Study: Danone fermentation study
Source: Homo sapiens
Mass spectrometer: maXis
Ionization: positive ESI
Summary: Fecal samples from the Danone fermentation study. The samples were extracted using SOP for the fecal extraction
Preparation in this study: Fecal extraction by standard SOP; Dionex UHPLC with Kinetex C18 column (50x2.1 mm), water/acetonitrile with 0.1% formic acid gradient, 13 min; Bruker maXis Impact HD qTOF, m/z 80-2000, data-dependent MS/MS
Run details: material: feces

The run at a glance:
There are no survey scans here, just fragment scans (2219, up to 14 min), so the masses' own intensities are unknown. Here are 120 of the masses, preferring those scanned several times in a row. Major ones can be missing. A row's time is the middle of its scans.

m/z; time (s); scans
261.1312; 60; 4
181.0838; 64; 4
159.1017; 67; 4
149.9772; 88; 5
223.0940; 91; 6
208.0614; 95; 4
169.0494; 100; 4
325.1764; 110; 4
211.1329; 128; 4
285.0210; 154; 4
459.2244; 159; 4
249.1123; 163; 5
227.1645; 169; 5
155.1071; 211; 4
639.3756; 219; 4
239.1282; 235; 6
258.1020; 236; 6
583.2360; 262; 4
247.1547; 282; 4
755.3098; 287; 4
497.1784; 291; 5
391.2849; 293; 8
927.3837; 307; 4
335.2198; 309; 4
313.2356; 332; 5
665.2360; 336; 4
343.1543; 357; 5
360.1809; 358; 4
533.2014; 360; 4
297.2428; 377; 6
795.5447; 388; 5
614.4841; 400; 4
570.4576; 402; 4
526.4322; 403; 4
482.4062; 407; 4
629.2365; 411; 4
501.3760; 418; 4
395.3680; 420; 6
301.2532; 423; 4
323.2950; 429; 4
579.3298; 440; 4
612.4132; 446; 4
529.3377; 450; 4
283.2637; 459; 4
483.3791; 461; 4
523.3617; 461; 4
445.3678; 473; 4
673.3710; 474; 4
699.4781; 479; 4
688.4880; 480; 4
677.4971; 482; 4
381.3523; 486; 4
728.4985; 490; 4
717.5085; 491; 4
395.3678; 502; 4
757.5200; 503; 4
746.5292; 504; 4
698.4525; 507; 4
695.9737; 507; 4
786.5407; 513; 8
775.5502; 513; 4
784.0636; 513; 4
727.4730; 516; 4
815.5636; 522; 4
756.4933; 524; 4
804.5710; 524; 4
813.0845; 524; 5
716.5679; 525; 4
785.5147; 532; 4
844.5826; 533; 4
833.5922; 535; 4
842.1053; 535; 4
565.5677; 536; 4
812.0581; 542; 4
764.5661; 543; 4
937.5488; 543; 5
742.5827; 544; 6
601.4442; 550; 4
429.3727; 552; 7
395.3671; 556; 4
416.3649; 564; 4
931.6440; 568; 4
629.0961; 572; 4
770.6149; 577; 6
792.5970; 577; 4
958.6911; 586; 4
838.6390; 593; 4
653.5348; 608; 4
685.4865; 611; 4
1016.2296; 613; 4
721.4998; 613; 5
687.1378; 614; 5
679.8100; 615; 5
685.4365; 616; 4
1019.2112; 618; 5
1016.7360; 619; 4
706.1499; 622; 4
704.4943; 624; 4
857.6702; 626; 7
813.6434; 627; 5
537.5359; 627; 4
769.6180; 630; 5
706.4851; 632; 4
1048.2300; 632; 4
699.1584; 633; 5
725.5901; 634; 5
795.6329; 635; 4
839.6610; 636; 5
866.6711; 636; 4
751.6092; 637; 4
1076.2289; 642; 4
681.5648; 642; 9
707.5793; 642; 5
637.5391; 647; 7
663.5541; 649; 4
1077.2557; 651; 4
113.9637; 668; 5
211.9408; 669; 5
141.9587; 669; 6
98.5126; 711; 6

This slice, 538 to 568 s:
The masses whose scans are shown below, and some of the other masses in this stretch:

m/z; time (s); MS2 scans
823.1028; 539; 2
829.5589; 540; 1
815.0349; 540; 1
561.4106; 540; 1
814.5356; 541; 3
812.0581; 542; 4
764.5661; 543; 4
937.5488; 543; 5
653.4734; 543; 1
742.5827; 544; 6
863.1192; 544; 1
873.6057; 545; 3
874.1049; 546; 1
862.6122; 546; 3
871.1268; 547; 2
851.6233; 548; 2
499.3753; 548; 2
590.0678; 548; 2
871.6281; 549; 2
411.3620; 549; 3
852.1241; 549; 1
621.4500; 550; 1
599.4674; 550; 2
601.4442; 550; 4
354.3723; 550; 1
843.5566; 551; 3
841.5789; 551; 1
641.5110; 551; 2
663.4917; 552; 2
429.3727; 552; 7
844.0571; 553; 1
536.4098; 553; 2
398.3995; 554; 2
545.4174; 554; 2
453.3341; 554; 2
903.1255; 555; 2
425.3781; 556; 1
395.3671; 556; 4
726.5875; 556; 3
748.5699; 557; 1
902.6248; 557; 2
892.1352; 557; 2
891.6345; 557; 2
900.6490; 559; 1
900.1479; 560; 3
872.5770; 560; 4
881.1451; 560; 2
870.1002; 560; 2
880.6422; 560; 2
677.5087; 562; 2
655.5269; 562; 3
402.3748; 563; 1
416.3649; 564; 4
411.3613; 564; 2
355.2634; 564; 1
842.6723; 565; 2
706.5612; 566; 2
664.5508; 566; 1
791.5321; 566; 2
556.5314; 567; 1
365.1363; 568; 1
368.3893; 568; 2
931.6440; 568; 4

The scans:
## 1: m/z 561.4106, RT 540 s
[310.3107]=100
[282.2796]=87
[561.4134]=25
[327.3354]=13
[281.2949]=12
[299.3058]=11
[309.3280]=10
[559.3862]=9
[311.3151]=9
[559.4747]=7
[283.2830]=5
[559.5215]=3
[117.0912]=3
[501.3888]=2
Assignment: Formula candidates: C29H57N2O8+ 0.20.

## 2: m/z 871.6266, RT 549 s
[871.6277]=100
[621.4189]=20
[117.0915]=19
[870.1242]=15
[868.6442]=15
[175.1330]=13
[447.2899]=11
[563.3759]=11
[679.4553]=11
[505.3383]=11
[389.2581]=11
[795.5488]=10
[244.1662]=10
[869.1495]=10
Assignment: Low-mass fragments fit 117.0915 C6H13O2+.

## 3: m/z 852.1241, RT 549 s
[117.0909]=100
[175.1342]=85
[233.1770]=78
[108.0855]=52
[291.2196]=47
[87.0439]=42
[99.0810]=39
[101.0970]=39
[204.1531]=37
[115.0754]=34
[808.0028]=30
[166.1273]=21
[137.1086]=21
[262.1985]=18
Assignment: Low-mass fragments fit 115.0754 C6H11O2+, 99.0810 C6H11O+, 87.0439 C4H7O2+.

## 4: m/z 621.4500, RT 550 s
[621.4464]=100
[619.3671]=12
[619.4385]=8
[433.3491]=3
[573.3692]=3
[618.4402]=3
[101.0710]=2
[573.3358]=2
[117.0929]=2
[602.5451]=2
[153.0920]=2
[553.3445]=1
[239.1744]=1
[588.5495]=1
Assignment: Ion formula probably C38H62NaO5+. Another ion of the same compound would help confirm this.

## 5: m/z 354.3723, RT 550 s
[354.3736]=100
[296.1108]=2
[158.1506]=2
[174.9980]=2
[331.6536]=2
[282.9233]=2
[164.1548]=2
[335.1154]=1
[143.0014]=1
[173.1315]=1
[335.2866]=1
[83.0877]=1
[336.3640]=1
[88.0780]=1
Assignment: Ion formula probably C23H48NO+. A better scan would help confirm this.

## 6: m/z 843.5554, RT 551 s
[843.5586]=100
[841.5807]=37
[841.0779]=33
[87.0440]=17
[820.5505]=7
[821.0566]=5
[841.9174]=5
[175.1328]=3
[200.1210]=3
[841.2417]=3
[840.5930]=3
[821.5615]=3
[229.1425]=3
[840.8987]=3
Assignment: Low-mass fragments fit 87.0440 C4H7O2+.

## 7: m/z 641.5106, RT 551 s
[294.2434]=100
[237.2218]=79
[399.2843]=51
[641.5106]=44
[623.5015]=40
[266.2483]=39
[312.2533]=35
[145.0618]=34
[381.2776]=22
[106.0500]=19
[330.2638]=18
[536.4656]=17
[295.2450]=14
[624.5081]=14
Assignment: Ion C36H69N2O7+, likely [M+H]+ of C36H68N2O7; structure open. Likely class: Carboxylic acids and derivatives.
Assigned peaks: 106.0500 C3H8NO3+; 237.2218 C16H29O+; 266.2483 C17H32NO+; 294.2434 C18H32NO2+; 312.2533 C18H34NO3+; 330.2638 C18H36NO4+; 399.2843 C21H39N2O5+; 536.4656 C33H62NO4+ (C3H7NO3 lost); 623.5015 C36H67N2O6+ (H2O lost); 624.5081 C36H68N2O6+•; 641.5106 C36H69N2O7+ precursor
Candidates for C36H68N2O7 [M+H]+, with the chance of each: Topostin D (D640), CCCCCCCCCCCCCC(CC(=O)NCC(=O)NC(CO)C(=O)O)OC(=O)CCCCCCCCCCCC(C)C 0.14; CC(C)CCCCCCCCCCCC(=O)OC(CCCCCCCCCCC(C)C)CC(=O)NCC(=O)NC(CO)C(=O)O 0.14; NAGlySer 15:0/16:0, CCCCCCCCCCCCCCC(=O)OC(CCCCCCCC)CCCCCCC(=O)NCC(=O)NC(CO)C(=O)O 0.04; not listed 0.68

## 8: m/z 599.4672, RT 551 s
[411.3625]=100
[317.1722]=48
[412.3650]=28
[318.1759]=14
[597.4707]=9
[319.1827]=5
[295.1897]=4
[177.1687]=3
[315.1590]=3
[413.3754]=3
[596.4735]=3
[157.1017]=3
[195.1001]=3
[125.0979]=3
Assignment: Ion formula probably C38H63O5+. A better scan would help confirm this.
Assigned peaks: 295.1897 C17H27O4+; 411.3625 C29H47O+ (C9H16O4 lost)

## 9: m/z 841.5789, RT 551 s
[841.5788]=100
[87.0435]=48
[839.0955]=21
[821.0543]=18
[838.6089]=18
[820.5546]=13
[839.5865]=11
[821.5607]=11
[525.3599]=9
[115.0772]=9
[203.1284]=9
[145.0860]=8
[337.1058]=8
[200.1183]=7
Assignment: Low-mass fragments fit 145.0860 C7H13O3+, 87.0435 C4H7O2+.

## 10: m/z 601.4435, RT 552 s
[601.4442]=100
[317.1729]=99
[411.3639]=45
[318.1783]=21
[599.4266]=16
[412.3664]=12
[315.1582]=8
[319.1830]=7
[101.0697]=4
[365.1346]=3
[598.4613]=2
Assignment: Ion formula probably C37H61O6+. A better scan would help confirm this.
Assigned peaks: 315.1582 C19H23O4+; 317.1729 C19H25O4+; 411.3639 C29H47O+ (C8H14O5 lost); 601.4442 C37H61O6+ precursor

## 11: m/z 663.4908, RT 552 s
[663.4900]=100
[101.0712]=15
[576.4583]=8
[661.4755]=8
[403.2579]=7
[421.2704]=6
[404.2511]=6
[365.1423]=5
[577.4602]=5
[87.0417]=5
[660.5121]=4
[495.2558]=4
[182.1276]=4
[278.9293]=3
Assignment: Appears at about the same time as scan 7, and the two masses fit one molecule, C36H68N2O7, as [M+H]+ there and [M+Na]+ here. That would make the ion C36H68N2NaO7+.

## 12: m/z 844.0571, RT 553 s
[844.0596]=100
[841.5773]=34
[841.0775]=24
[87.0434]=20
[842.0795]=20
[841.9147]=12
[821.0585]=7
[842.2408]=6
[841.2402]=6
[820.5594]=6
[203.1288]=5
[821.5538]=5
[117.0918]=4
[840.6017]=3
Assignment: Low-mass fragments fit 117.0918 C6H13O2+, 87.0434 C4H7O2+.

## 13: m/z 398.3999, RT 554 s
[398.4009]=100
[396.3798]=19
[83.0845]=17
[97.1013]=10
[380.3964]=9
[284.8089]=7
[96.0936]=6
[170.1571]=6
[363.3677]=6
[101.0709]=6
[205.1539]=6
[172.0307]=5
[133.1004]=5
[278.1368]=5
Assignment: Ion formula probably C25H52NO2+. A better scan would help confirm this.

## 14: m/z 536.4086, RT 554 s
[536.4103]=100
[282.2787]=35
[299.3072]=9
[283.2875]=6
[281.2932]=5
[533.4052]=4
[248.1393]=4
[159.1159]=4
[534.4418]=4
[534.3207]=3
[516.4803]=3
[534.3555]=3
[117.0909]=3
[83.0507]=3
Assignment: Ion formula probably C35H54NO3+. A better scan would help confirm this.
Assigned peaks: 117.0909 C6H13O2+; 159.1159 C12H15+; 248.1393 C15H20O3+•; 282.2787 C18H36NO+; 536.4103 C35H54NO3+ precursor

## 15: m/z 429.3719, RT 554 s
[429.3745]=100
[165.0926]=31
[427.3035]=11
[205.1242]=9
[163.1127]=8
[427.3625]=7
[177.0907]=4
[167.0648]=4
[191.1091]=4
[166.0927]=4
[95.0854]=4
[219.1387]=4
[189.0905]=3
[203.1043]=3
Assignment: Ion formula C29H49O2+; adduct and structure open.

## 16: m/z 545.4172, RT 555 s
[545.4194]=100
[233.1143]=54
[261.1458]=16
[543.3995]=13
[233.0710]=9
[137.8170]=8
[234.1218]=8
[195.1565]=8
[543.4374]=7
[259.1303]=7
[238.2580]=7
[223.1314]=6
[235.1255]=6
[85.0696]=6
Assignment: Ion formula probably C34H57O5+. A better scan would help confirm this.

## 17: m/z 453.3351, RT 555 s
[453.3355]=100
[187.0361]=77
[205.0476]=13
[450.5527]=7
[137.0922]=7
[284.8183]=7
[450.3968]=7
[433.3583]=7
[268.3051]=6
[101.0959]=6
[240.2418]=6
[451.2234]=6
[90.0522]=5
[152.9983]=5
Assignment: Ion formula probably C30H45O3+.

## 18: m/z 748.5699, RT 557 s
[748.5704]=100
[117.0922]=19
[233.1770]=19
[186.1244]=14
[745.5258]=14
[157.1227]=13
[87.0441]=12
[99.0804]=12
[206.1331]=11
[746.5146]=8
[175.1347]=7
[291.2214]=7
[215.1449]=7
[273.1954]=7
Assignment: Ion formula probably C42H79NNaO8+. Another ion of the same compound would help confirm this.

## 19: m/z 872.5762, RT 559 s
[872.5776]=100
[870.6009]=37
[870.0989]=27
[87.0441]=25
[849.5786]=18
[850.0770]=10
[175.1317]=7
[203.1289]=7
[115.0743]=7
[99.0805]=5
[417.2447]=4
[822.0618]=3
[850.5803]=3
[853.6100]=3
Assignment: Low-mass fragments fit 99.0805 C6H11O+, 87.0441 C4H7O2+.

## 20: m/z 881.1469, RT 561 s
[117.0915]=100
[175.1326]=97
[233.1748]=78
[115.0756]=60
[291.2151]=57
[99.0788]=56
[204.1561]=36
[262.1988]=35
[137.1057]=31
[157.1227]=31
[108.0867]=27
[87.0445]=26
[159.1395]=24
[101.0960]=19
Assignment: Low-mass fragments fit 157.1227 C9H17O2+, 117.0915 C6H13O2+, 115.0756 C6H11O2+, 87.0445 C4H7O2+.

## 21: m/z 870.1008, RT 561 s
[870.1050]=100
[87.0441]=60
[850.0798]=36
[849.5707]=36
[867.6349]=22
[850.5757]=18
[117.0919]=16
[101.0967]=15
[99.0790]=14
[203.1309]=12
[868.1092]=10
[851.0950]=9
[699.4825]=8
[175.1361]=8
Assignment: Low-mass fragments fit 101.0967 C6H13O+, 87.0441 C4H7O2+.

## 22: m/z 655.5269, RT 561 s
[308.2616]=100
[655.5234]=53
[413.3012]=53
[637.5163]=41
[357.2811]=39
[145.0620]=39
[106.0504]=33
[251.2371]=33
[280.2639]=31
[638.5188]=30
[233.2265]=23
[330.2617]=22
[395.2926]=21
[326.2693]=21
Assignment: Ion formula C37H71N2O7+; adduct and structure open. Likely class: Carboxylic acids and derivatives.
Assigned peaks: 106.0504 C3H8NO3+; 233.2265 C17H29+; 251.2371 C17H31O+; 280.2639 C18H34NO+; 326.2693 C19H36NO3+; 330.2617 C18H36NO4+; 413.3012 C22H41N2O5+; 637.5163 C37H69N2O6+ (H2O lost); 638.5188 C37H70N2O6+•; 655.5234 C37H71N2O7+ precursor

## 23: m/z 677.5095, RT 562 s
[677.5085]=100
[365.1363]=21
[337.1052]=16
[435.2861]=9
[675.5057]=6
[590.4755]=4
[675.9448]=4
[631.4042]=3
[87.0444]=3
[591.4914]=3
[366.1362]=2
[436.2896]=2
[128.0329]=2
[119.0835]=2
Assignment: Ion formula probably C37H70N2NaO7+. A better scan would help confirm this.

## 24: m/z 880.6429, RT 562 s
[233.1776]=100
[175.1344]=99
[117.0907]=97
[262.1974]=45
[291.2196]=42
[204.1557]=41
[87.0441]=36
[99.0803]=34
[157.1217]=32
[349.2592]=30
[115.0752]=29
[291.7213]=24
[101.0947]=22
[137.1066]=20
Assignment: Low-mass fragments fit 137.1066 C8H13N2+, 87.0441 C4H7O2+.

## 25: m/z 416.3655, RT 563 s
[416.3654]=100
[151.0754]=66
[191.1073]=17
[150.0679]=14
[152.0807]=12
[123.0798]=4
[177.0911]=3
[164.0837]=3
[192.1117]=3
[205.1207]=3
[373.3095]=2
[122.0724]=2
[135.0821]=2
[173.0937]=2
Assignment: Formula candidates: C24H51NO2P+ 0.09.

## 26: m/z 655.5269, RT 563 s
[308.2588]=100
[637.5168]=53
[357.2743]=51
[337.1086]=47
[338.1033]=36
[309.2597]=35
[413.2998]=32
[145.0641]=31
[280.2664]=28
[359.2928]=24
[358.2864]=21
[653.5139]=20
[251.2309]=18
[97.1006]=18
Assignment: Ion formula probably C37H71N2O7+.
Assigned peaks: 97.1006 C7H13+; 145.0641 C10H9O+; 308.2588 C19H34NO2+; 357.2743 C19H37N2O4+; 358.2864 C24H38O2+•; 359.2928 C24H39O2+; 413.2998 C22H41N2O5+; 637.5168 C37H69N2O6+ (H2O lost)
Candidates for C37H70N2O7 [M+H]+, with the chance of each: CC(C)CCCCCCCCCCCC(=O)OC(CCCCCCCCCCCC(C)C)CC(=O)NCC(=O)NC(CO)C(=O)O 0.38; CCCCCCCCCCCCCCCC(=O)OC(CCCCCCCCCCCCCC)C(=O)NCC(=O)NC(CO)C(=O)O 0.04; NAGlySer 15:0/17:0, CCCCCCCCCCCCCCC(=O)OC(CCCCCCCC)CCCCCCCC(=O)NCC(=O)NC(CO)C(=O)O 0.03; not listed 0.55

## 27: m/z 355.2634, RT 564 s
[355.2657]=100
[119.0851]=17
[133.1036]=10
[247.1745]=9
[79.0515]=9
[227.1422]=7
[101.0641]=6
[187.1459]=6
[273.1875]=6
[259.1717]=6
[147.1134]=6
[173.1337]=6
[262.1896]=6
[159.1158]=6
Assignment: Low-mass fragments fit 159.1158 C12H15+, 119.0851 C9H11+.

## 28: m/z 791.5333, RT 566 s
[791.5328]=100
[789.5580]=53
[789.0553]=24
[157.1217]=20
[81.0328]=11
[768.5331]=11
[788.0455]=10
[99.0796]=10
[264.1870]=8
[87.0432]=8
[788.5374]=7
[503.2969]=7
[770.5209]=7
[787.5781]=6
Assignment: Low-mass fragments fit 87.0432 C4H7O2+.

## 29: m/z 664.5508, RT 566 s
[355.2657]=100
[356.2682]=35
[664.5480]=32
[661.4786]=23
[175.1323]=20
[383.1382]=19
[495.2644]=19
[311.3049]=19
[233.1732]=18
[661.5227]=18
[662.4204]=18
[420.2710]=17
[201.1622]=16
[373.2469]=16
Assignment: Ion formula probably C40H74NO6+.

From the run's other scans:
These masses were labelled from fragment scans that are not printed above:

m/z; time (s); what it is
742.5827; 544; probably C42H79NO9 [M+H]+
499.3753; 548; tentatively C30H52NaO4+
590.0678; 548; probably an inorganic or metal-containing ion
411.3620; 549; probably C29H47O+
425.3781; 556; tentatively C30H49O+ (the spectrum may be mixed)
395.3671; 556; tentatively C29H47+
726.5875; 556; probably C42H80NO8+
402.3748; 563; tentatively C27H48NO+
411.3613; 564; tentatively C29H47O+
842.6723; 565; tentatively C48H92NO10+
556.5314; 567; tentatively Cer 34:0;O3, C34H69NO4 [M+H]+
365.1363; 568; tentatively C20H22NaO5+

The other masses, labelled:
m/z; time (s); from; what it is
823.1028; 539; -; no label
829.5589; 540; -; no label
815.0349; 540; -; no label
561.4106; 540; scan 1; no label
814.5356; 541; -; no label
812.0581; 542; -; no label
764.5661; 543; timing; probably [M+Na]+ of the molecule that gives 742.5827 (C42H79NO9)
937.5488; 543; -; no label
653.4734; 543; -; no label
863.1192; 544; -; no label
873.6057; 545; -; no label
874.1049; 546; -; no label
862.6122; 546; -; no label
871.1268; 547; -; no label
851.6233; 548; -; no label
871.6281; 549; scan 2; no label
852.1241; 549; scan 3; no label
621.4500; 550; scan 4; tentatively C38H62NaO5+
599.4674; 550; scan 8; tentatively C38H63O5+
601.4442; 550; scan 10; tentatively C37H61O6+
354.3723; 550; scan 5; tentatively C23H48NO+
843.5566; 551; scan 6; no label
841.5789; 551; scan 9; no label
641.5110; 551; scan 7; probably C36H68N2O7 [M+H]+
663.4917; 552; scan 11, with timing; probably [M+Na]+ of the molecule that gives 641.5110 (C36H68N2O7)
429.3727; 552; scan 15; probably C29H49O2+
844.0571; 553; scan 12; no label
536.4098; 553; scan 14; tentatively C35H54NO3+
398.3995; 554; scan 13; tentatively C25H52NO2+
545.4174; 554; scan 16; tentatively C34H57O5+
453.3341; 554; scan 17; tentatively C30H45O3+
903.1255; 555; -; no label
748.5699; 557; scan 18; tentatively C42H79NNaO8+
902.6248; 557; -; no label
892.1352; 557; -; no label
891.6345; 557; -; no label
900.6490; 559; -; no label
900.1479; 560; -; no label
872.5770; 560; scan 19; no label
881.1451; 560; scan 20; no label
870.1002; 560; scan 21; no label
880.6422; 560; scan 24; no label
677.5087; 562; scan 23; tentatively C37H70N2NaO7+
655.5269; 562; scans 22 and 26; C37H71N2O7+
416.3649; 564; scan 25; no label
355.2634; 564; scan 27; no label
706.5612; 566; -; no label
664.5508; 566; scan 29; tentatively C40H74NO6+
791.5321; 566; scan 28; no label
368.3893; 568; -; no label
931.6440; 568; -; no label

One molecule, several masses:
- At 544 s, 2 masses probably come from one molecule, C42H79NO9: 742.5827 [M+H]+ and 764.5661 [M+Na]+.
- At 551 s, 2 masses probably come from one molecule, C36H68N2O7: 641.5110 [M+H]+ and 663.4917 [M+Na]+.